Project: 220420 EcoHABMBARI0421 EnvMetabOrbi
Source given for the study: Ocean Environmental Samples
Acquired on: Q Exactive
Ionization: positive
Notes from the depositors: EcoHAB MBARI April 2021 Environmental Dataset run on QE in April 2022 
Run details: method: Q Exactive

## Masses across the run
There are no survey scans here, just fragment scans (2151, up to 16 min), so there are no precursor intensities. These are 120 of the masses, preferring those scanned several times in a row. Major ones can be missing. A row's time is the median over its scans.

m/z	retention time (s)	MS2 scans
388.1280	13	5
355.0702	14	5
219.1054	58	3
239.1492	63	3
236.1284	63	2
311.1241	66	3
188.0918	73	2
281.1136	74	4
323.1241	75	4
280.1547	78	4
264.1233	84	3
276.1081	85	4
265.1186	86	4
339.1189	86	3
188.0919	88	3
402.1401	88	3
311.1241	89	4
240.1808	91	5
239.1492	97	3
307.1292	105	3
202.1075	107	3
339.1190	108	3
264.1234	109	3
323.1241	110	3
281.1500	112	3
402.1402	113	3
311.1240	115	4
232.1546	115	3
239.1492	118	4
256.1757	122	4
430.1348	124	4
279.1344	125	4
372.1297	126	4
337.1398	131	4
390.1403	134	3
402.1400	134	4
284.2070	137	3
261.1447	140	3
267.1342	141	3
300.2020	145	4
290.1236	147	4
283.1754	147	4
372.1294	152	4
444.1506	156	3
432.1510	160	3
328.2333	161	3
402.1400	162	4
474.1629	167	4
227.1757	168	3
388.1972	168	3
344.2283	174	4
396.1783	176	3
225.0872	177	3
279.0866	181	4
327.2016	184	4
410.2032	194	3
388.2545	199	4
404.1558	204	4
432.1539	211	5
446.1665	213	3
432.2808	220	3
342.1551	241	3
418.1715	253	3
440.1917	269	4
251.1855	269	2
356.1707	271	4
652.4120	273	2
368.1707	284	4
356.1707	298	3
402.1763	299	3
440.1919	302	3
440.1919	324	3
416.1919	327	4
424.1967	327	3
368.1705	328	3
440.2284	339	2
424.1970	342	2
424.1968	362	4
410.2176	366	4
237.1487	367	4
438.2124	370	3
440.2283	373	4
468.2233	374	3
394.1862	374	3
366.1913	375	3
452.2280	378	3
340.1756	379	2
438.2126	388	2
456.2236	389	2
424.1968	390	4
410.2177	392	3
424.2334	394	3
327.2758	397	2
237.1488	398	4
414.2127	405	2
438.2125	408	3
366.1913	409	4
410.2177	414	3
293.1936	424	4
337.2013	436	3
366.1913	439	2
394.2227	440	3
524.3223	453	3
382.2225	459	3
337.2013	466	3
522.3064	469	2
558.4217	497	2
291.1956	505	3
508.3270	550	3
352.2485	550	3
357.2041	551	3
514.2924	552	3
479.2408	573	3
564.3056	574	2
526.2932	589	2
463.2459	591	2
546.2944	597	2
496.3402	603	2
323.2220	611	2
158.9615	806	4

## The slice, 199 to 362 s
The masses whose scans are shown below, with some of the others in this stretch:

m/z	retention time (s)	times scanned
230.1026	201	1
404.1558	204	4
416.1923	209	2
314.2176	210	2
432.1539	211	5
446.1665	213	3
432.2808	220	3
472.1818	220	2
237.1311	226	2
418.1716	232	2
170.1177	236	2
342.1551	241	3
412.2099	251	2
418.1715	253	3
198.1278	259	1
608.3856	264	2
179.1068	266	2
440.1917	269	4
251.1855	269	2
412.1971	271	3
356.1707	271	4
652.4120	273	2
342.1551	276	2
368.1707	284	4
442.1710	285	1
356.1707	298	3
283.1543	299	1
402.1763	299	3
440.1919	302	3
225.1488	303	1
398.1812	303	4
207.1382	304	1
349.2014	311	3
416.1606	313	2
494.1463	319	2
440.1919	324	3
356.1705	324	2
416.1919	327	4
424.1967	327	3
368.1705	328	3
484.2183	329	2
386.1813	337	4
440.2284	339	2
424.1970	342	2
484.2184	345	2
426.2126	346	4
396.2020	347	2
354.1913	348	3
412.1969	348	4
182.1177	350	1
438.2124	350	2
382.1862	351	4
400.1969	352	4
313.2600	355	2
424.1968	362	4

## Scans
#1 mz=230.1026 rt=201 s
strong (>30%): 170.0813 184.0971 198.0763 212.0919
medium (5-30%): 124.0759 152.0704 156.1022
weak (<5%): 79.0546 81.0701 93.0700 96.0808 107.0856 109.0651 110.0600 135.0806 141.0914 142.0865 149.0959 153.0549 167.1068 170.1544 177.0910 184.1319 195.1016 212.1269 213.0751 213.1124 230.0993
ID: Likely formula C10H15NO5 ([M+H]+, ion C10H16NO5+). Estimated probability 0.86.
Fragment ions: 124.0759 C7H10NO+; 152.0704 C8H10NO2+ loss of C2H6O3; 156.1022 C8H14NO2+ loss of C2H2O3; 170.0813 C8H12NO3+ loss of C2H4O2; 184.0971 C9H14NO3+ loss of CH2O2; 198.0763 C9H12NO4+ loss of CH4O; 212.0919 C10H14NO4+ loss of H2O

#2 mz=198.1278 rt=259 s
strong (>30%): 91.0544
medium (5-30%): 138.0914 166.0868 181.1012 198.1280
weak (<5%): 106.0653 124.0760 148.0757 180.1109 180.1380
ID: Ion formula C14H16N+; adduct and structure open. Estimated probability 1.00.
Fragment ions: 91.0544 C7H7+; 181.1012 C14H13+ loss of NH3; 198.1280 precursor

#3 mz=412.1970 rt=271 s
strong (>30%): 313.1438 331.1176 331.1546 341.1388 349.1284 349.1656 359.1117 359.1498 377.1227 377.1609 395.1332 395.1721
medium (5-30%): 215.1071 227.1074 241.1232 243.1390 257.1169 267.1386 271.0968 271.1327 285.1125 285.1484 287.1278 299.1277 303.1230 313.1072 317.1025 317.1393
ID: Likely formula C20H26O8 ([M+NH4]+, ion C20H30NO8+). Estimated probability 0.95.
Fragment ions: 215.1071 C14H15O2+; 243.1390 C16H19O2+; 267.1386 C18H19O2+; 271.1327 C17H19O3+; 285.1125 C17H17O4+; 285.1484 C18H21O3+; 287.1278 C17H19O4+; 299.1277 C18H19O4+; 303.1230 C17H19O5+; 313.1072 C18H17O5+; 313.1438 C19H21O4+; 317.1025 C17H17O6+; 317.1393 C18H21O5+; 331.1176 C18H19O6+; 331.1546 C19H23O5+; 341.1388 C20H21O5+; 349.1284 C18H21O7+; 349.1656 C19H25O6+ loss of CH5NO2; 359.1498 C20H23O6+ loss of 2 H2O + NH3; 377.1609 C20H25O7+ loss of H2O + NH3

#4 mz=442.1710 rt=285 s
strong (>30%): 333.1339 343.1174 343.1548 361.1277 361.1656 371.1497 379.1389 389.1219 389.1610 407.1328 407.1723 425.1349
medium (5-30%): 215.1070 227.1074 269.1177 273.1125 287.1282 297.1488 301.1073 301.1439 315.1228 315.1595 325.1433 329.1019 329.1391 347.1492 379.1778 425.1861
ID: Ion formula C20H28NO10+; adduct and structure open. Estimated probability 0.99.
Fragment ions: 215.1070 C14H15O2+; 227.1074 C15H15O2+; 269.1177 C17H17O3+; 273.1125 C16H17O4+; 287.1282 C17H19O4+; 297.1488 C19H21O3+; 301.1073 C17H17O5+; 301.1439 C18H21O4+; 315.1228 C18H19O5+; 315.1595 C19H23O4+; 329.1019 C18H17O6+; 329.1391 C19H21O5+; 333.1339 C18H21O6+; 343.1174 C19H19O6+; 347.1492 C19H23O6+ loss of CH5NO4; 361.1277 C19H21O7+; 379.1389 C19H23O8+ loss of CH5NO2; 407.1328 C20H23O9+ loss of H2O + NH3

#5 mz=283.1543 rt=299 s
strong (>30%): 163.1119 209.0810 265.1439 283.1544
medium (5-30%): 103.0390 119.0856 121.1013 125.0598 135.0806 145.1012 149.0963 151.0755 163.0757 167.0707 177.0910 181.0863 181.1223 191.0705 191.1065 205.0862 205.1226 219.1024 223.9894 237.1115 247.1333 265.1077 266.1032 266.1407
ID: Ion formula C15H23O5+; adduct and structure open. Estimated probability 1.00.
Fragment ions: 103.0390 C4H7O3+; 119.0856 C9H11+; 121.1013 C9H13+; 125.0598 C7H9O2+; 135.0806 C9H11O+; 145.1012 C11H13+; 149.0963 C10H13O+; 151.0755 C9H11O2+; 163.0757 C10H11O2+; 163.1119 C11H15O+; 167.0707 C9H11O3+; 177.0910 C11H13O2+; 181.0863 C10H13O3+; 181.1223 C11H17O2+; 191.1065 C12H15O2+ loss of C3H8O3; 205.0862 C12H13O3+; 205.1226 C13H17O2+ loss of C2H6O3; 209.0810 C11H13O4+ loss of C4H10O; 219.1024 C13H15O3+; 237.1115 C13H17O4+ loss of C2H6O; 247.1333 C15H19O3+ loss of 2 H2O; 265.1439 C15H21O4+ loss of H2O; 283.1544 precursor

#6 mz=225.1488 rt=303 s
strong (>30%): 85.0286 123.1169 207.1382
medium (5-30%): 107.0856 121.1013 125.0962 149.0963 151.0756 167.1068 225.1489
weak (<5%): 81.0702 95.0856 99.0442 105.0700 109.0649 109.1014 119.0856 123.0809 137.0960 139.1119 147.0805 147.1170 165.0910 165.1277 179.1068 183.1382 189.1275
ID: Likely formula C13H20O3 ([M+H]+, ion C13H21O3+). Estimated probability 0.96.
Fragment ions: 85.0286 C4H5O2+; 107.0856 C8H11+; 121.1013 C9H13+; 123.1169 C9H15+; 125.0962 C8H13O+; 139.1119 C9H15O+ loss of C4H6O2; 149.0963 C10H13O+ loss of C3H8O2; 151.0756 C9H11O2+ loss of C4H10O; 167.1068 C10H15O2+ loss of C3H6O; 207.1382 C13H19O2+ loss of H2O; 225.1489 precursor

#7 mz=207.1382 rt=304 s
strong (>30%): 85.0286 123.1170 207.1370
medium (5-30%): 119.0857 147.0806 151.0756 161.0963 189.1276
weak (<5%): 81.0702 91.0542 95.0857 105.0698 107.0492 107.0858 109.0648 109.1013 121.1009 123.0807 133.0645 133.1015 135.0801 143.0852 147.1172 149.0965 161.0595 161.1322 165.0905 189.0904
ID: Elutes with scan 6, and the two masses fit one molecule, C13H20O3, as [M+H]+ there and [M+H-H2O]+ here. That would make the ion C13H19O2+.
Fragment ions: 85.0286 C4H5O2+; 119.0857 C9H11+ loss of C4H8O2; 123.1170 C9H15+ loss of C4H4O2; 147.0806 C10H11O+ loss of C3H8O; 151.0756 C9H11O2+ loss of C4H8; 161.0963 C11H13O+ loss of C2H6O; 189.1276 C13H17O+ loss of H2O; 207.1370 precursor

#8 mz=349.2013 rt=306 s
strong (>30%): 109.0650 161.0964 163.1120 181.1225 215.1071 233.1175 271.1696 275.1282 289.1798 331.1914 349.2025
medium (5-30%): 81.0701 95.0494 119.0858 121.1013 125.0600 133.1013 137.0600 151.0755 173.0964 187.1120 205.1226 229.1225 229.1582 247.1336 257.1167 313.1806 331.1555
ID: Ion formula C20H29O5+; adduct and structure open. Estimated probability 1.00.
Fragment ions: 81.0701 C6H9+; 95.0494 C6H7O+; 109.0650 C7H9O+; 119.0858 C9H11+; 121.1013 C9H13+; 125.0600 C7H9O2+; 133.1013 C10H13+; 137.0600 C8H9O2+; 151.0755 C9H11O2+; 161.0964 C11H13O+; 163.1120 C11H15O+; 173.0964 C12H13O+; 181.1225 C11H17O2+; 187.1120 C13H15O+; 205.1226 C13H17O2+; 215.1071 C14H15O2+; 229.1225 C15H17O2+; 229.1582 C16H21O+; 233.1175 C14H17O3+; 247.1336 C15H19O3+; 271.1696 C18H23O2+ loss of C2H6O3; 275.1282 C16H19O4+ loss of C4H10O; 289.1798 C18H25O3+ loss of C2H4O2; 313.1806 C20H25O3+ loss of 2 H2O; 331.1914 C20H27O4+ loss of H2O; 349.2025 precursor

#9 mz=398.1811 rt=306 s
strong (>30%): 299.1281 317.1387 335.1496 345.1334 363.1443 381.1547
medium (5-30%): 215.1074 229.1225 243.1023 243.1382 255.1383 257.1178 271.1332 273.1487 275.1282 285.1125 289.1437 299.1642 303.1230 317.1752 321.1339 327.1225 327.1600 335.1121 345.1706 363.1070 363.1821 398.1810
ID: Likely formula C19H24O8 ([M+NH4]+, ion C19H28NO8+). Estimated probability 0.99.
Fragment ions: 215.1074 C14H15O2+; 229.1225 C15H17O2+; 243.1382 C16H19O2+; 255.1383 C17H19O2+; 257.1178 C16H17O3+; 271.1332 C17H19O3+; 273.1487 C17H21O3+; 275.1282 C16H19O4+; 285.1125 C17H17O4+; 289.1437 C17H21O4+; 299.1281 C18H19O4+; 303.1230 C17H19O5+; 317.1387 C18H21O5+; 321.1339 C17H21O6+ loss of C2H7NO2; 327.1225 C19H19O5+; 335.1121 C17H19O7+; 335.1496 C18H23O6+ loss of CH5NO2; 345.1334 C19H21O6+ loss of 2 H2O + NH3; 363.1443 C19H23O7+ loss of H2O + NH3; 381.1547 C19H25O8+ loss of NH3; 398.1810 precursor

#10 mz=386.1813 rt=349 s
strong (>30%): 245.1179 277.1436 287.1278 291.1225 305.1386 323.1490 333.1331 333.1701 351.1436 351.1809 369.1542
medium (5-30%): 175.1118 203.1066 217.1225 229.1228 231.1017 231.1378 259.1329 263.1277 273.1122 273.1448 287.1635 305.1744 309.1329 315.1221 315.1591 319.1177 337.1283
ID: Likely formula C18H24O8 ([M+NH4]+, ion C18H28NO8+). Estimated probability 0.98.
Fragment ions: 175.1118 C12H15O+; 203.1066 C13H15O2+; 217.1225 C14H17O2+; 229.1228 C15H17O2+; 231.1378 C15H19O2+; 245.1179 C15H17O3+; 259.1329 C16H19O3+; 263.1277 C15H19O4+; 273.1122 C16H17O4+; 277.1436 C16H21O4+; 287.1278 C17H19O4+; 291.1225 C16H19O5+; 305.1386 C17H21O5+; 309.1329 C16H21O6+ loss of C2H7NO2; 315.1221 C18H19O5+; 319.1177 C17H19O6+; 323.1490 C17H23O6+ loss of CH5NO2; 333.1331 C18H21O6+ loss of 2 H2O + NH3; 337.1283 C17H21O7+; 351.1436 C18H23O7+ loss of H2O + NH3; 369.1542 C18H25O8+ loss of NH3

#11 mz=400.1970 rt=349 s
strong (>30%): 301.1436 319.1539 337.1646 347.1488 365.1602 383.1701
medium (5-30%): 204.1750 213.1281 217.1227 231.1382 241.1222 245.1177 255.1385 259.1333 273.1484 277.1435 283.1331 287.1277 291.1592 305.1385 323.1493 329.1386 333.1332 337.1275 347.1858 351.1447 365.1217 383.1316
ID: Likely formula C19H26O8 ([M+NH4]+, ion C19H30NO8+). Estimated probability 0.97.
Fragment ions: 204.1750 C14H22N+; 213.1281 C15H17O+; 217.1227 C14H17O2+; 231.1382 C15H19O2+; 241.1222 C16H17O2+; 255.1385 C17H19O2+; 259.1333 C16H19O3+; 273.1484 C17H21O3+; 277.1435 C16H21O4+; 283.1331 C18H19O3+; 287.1277 C17H19O4+; 291.1592 C17H23O4+; 301.1436 C18H21O4+; 305.1385 C17H21O5+; 319.1539 C18H23O5+; 323.1493 C17H23O6+ loss of C2H7NO2; 329.1386 C19H21O5+; 333.1332 C18H21O6+; 337.1275 C17H21O7+; 337.1646 C18H25O6+ loss of CH5NO2; 347.1488 C19H23O6+ loss of 2 H2O + NH3; 351.1447 C18H23O7+; 365.1602 C19H25O7+ loss of H2O + NH3; 383.1701 C19H27O8+ loss of NH3

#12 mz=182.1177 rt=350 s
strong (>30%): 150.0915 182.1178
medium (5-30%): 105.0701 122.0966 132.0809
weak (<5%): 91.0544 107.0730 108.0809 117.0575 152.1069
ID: Level 3: related to the [M+H]+ ion of 5-acetyl-2,6-dimethyl-2,3-dihydro-1H-pyridin-4-one, CC(=O)C1=C(C)NC(C)CC1=O, with +CH2 (+14.0157 Da). Likely C10H15NO2, observed as [M+H]+. Likely change: one more CH2 (methylated form or homolog). The scaffold is a hypothesis.
Fragment ions: 91.0544 C7H7+ loss of C3H9NO2; 105.0701 C8H9+ loss of C2H7NO2; 108.0809 C7H10N+ loss of C3H6O2; 122.0966 C8H12N+ loss of C2H4O2; 132.0809 C9H10N+; 150.0915 C9H12NO+ loss of CH4O; 182.1178 precursor

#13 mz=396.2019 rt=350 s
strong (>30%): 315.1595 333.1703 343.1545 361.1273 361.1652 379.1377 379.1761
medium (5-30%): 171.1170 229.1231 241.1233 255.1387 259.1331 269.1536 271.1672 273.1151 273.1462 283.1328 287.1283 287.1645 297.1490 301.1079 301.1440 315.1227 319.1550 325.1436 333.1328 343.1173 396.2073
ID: Likely formula C20H26O7 ([M+NH4]+, ion C20H30NO7+). Estimated probability 0.97.
Fragment ions: 171.1170 C13H15+; 229.1231 C15H17O2+; 255.1387 C17H19O2+; 259.1331 C16H19O3+; 269.1536 C18H21O2+; 283.1328 C18H19O3+; 287.1283 C17H19O4+; 287.1645 C18H23O3+; 297.1490 C19H21O3+; 301.1079 C17H17O5+; 301.1440 C18H21O4+; 315.1227 C18H19O5+; 315.1595 C19H23O4+; 319.1550 C18H23O5+ loss of C2H7NO2; 325.1436 C20H21O4+; 333.1328 C18H21O6+; 333.1703 C19H25O5+ loss of CH5NO2; 343.1545 C20H23O5+ loss of 2 H2O + NH3; 361.1652 C20H25O6+ loss of H2O + NH3; 379.1761 C20H27O7+ loss of NH3

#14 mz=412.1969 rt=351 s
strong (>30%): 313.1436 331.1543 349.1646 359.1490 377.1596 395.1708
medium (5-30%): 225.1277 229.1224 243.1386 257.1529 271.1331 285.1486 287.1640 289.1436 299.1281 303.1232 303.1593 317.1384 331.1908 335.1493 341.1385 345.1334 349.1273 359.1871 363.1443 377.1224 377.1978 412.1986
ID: Likely formula C20H26O8 ([M+NH4]+, ion C20H30NO8+). Estimated probability 0.99.
Fragment ions: 225.1277 C16H17O+; 229.1224 C15H17O2+; 243.1386 C16H19O2+; 271.1331 C17H19O3+; 285.1486 C18H21O3+; 287.1640 C18H23O3+; 289.1436 C17H21O4+; 299.1281 C18H19O4+; 303.1232 C17H19O5+; 303.1593 C18H23O4+; 313.1436 C19H21O4+; 317.1384 C18H21O5+; 331.1543 C19H23O5+; 335.1493 C18H23O6+ loss of C2H7NO2; 341.1385 C20H21O5+; 345.1334 C19H21O6+; 349.1646 C19H25O6+ loss of CH5NO2; 359.1490 C20H23O6+ loss of 2 H2O + NH3; 363.1443 C19H23O7+; 377.1596 C20H25O7+ loss of H2O + NH3; 395.1708 C20H27O8+ loss of NH3; 412.1986 precursor

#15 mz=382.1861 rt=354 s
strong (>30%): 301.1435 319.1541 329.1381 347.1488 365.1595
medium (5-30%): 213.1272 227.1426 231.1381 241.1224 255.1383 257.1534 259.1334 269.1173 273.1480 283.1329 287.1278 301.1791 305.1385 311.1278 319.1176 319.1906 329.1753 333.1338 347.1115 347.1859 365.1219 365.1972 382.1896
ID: Likely formula C19H24O7 ([M+NH4]+, ion C19H28NO7+). Estimated probability 0.97.
Fragment ions: 213.1272 C15H17O+; 227.1426 C16H19O+; 231.1381 C15H19O2+; 241.1224 C16H17O2+; 255.1383 C17H19O2+; 257.1534 C17H21O2+; 259.1334 C16H19O3+; 269.1173 C17H17O3+; 273.1480 C17H21O3+; 283.1329 C18H19O3+; 287.1278 C17H19O4+; 301.1435 C18H21O4+; 305.1385 C17H21O5+ loss of C2H7NO2; 311.1278 C19H19O4+; 319.1176 C17H19O6+; 319.1541 C18H23O5+ loss of CH5NO2; 329.1381 C19H21O5+ loss of 2 H2O + NH3; 333.1338 C18H21O6+; 347.1488 C19H23O6+ loss of H2O + NH3; 365.1595 C19H25O7+ loss of NH3; 382.1896 precursor

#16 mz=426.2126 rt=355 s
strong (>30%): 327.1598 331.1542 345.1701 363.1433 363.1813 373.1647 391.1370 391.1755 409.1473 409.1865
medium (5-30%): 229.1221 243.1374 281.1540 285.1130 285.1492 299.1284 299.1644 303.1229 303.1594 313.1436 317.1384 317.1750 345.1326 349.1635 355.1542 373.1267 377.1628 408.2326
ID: Likely formula C21H28O8 ([M+NH4]+, ion C21H32NO8+). Estimated probability 0.97.
Fragment ions: 229.1221 C15H17O2+; 243.1374 C16H19O2+; 281.1540 C19H21O2+; 285.1492 C18H21O3+; 299.1284 C18H19O4+; 299.1644 C19H23O3+; 303.1594 C18H23O4+; 313.1436 C19H21O4+; 317.1384 C18H21O5+; 317.1750 C19H25O4+; 327.1598 C20H23O4+; 331.1542 C19H23O5+; 345.1326 C19H21O6+; 345.1701 C20H25O5+; 355.1542 C21H23O5+; 363.1433 C19H23O7+; 363.1813 C20H27O6+ loss of CH5NO2; 373.1647 C21H25O6+ loss of 2 H2O + NH3; 391.1755 C21H27O7+ loss of H2O + NH3; 409.1865 C21H29O8+ loss of NH3

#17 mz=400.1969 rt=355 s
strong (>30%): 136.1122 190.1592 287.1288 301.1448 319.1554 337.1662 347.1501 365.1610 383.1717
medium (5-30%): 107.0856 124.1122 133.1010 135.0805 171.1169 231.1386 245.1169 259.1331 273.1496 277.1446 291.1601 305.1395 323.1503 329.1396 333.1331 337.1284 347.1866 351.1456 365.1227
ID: Ion formula C19H30NO8+; adduct and structure open. Estimated probability 1.00.
Fragment ions: 107.0856 C8H11+; 133.1010 C10H13+; 135.0805 C9H11O+; 171.1169 C13H15+; 190.1592 C13H20N+; 231.1386 C15H19O2+; 259.1331 C16H19O3+; 273.1496 C17H21O3+; 277.1446 C16H21O4+; 287.1288 C17H19O4+; 291.1601 C17H23O4+; 301.1448 C18H21O4+; 305.1395 C17H21O5+; 319.1554 C18H23O5+; 323.1503 C17H23O6+ loss of C2H7NO2; 329.1396 C19H21O5+; 333.1331 C18H21O6+; 337.1284 C17H21O7+; 347.1501 C19H23O6+ loss of 2 H2O + NH3; 365.1610 C19H25O7+ loss of H2O + NH3; 383.1717 C19H27O8+ loss of NH3

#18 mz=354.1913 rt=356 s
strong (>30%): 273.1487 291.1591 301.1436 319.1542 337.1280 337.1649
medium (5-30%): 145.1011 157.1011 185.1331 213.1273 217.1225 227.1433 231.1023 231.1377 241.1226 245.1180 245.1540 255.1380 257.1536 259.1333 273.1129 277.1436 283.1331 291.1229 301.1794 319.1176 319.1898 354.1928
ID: Likely formula C18H24O6 ([M+NH4]+, ion C18H28NO6+). Estimated probability 0.98.
Fragment ions: 145.1011 C11H13+; 157.1011 C12H13+; 185.1331 C14H17+; 213.1273 C15H17O+; 217.1225 C14H17O2+; 227.1433 C16H19O+; 231.1377 C15H19O2+; 241.1226 C16H17O2+; 245.1180 C15H17O3+; 245.1540 C16H21O2+; 255.1380 C17H19O2+; 257.1536 C17H21O2+; 259.1333 C16H19O3+; 273.1129 C16H17O4+; 273.1487 C17H21O3+; 277.1436 C16H21O4+ loss of C2H7NO2; 283.1331 C18H19O3+; 291.1229 C16H19O5+; 291.1591 C17H23O4+ loss of CH5NO2; 301.1436 C18H21O4+ loss of 2 H2O + NH3; 319.1542 C18H23O5+ loss of H2O + NH3; 337.1649 C18H25O6+ loss of NH3; 354.1928 precursor

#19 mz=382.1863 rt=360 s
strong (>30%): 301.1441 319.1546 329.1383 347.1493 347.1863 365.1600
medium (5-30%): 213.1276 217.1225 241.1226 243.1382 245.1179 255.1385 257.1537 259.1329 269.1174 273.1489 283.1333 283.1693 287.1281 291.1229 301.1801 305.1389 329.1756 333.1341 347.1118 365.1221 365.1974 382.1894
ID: Likely formula C19H24O7 ([M+NH4]+, ion C19H28NO7+). Estimated probability 0.96.
Fragment ions: 213.1276 C15H17O+; 217.1225 C14H17O2+; 241.1226 C16H17O2+; 243.1382 C16H19O2+; 245.1179 C15H17O3+; 255.1385 C17H19O2+; 257.1537 C17H21O2+; 259.1329 C16H19O3+; 269.1174 C17H17O3+; 273.1489 C17H21O3+; 283.1333 C18H19O3+; 287.1281 C17H19O4+; 291.1229 C16H19O5+ loss of C3H9NO2; 301.1441 C18H21O4+; 305.1389 C17H21O5+ loss of C2H7NO2; 319.1546 C18H23O5+ loss of CH5NO2; 329.1383 C19H21O5+ loss of 2 H2O + NH3; 333.1341 C18H21O6+; 347.1493 C19H23O6+ loss of H2O + NH3; 365.1600 C19H25O7+ loss of NH3; 382.1894 precursor

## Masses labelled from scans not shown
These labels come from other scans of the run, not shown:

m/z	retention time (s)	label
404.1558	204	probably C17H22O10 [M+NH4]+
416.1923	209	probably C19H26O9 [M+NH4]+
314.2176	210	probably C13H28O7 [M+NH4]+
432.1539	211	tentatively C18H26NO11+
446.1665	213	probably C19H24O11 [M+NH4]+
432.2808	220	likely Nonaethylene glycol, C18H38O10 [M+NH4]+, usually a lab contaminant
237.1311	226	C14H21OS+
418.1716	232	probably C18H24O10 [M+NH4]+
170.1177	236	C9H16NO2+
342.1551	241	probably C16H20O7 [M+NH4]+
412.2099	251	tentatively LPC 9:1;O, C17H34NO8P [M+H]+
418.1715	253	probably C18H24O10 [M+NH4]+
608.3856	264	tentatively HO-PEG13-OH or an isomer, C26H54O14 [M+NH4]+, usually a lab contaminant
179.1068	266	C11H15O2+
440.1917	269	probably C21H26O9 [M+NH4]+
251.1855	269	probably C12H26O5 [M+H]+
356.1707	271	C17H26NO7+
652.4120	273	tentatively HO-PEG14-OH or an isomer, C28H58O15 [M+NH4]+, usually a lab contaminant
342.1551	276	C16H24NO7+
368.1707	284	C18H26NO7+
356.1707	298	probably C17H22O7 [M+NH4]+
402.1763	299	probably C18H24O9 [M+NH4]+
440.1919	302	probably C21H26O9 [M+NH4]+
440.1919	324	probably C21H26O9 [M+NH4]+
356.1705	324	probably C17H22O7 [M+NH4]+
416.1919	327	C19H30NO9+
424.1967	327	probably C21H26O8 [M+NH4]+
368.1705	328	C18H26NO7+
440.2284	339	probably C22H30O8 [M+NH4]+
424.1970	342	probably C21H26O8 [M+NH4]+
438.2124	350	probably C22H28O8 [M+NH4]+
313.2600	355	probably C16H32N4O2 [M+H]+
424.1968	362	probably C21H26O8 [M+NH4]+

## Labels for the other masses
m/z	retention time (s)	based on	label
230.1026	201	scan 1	probably C10H15NO5 [M+H]+
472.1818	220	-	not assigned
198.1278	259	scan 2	C14H16N+
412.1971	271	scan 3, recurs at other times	probably C20H26O8 [M+NH4]+ (perhaps background, or a peak's tail)
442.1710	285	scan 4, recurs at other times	C20H28NO10+ (perhaps background, or a peak's tail)
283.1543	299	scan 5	C15H23O5+
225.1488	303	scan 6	probably C13H20O3 [M+H]+
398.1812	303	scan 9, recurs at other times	probably C19H24O8 [M+NH4]+ (perhaps background, or a peak's tail)
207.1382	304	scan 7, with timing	probably [M+H-H2O]+ of the molecule that gives 225.1488 (C13H20O3)
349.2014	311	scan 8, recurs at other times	C20H29O5+ (perhaps background, or a peak's tail)
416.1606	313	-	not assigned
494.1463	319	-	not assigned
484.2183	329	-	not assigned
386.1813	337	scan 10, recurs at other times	probably C18H24O8 [M+NH4]+ (perhaps background, or a peak's tail)
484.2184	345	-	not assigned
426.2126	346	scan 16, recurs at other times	probably C21H28O8 [M+NH4]+ (perhaps background, or a peak's tail)
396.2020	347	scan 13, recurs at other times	probably C20H26O7 [M+NH4]+ (perhaps background, or a peak's tail)
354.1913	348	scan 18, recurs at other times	probably C18H24O6 [M+NH4]+ (perhaps background, or a peak's tail)
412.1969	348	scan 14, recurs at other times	probably C20H26O8 [M+NH4]+ (perhaps background, or a peak's tail)
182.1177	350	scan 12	probably C10H15NO2 [M+H]+
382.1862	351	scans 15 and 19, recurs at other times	probably C19H24O7 [M+NH4]+ (perhaps background, or a peak's tail)
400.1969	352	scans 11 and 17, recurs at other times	probably C19H26O8 [M+NH4]+ (perhaps background, or a peak's tail)

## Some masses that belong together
- At 303 s, 2 masses probably come from one molecule, C13H20O3: 225.1488 [M+H]+ and 207.1382 [M+H-H2O]+.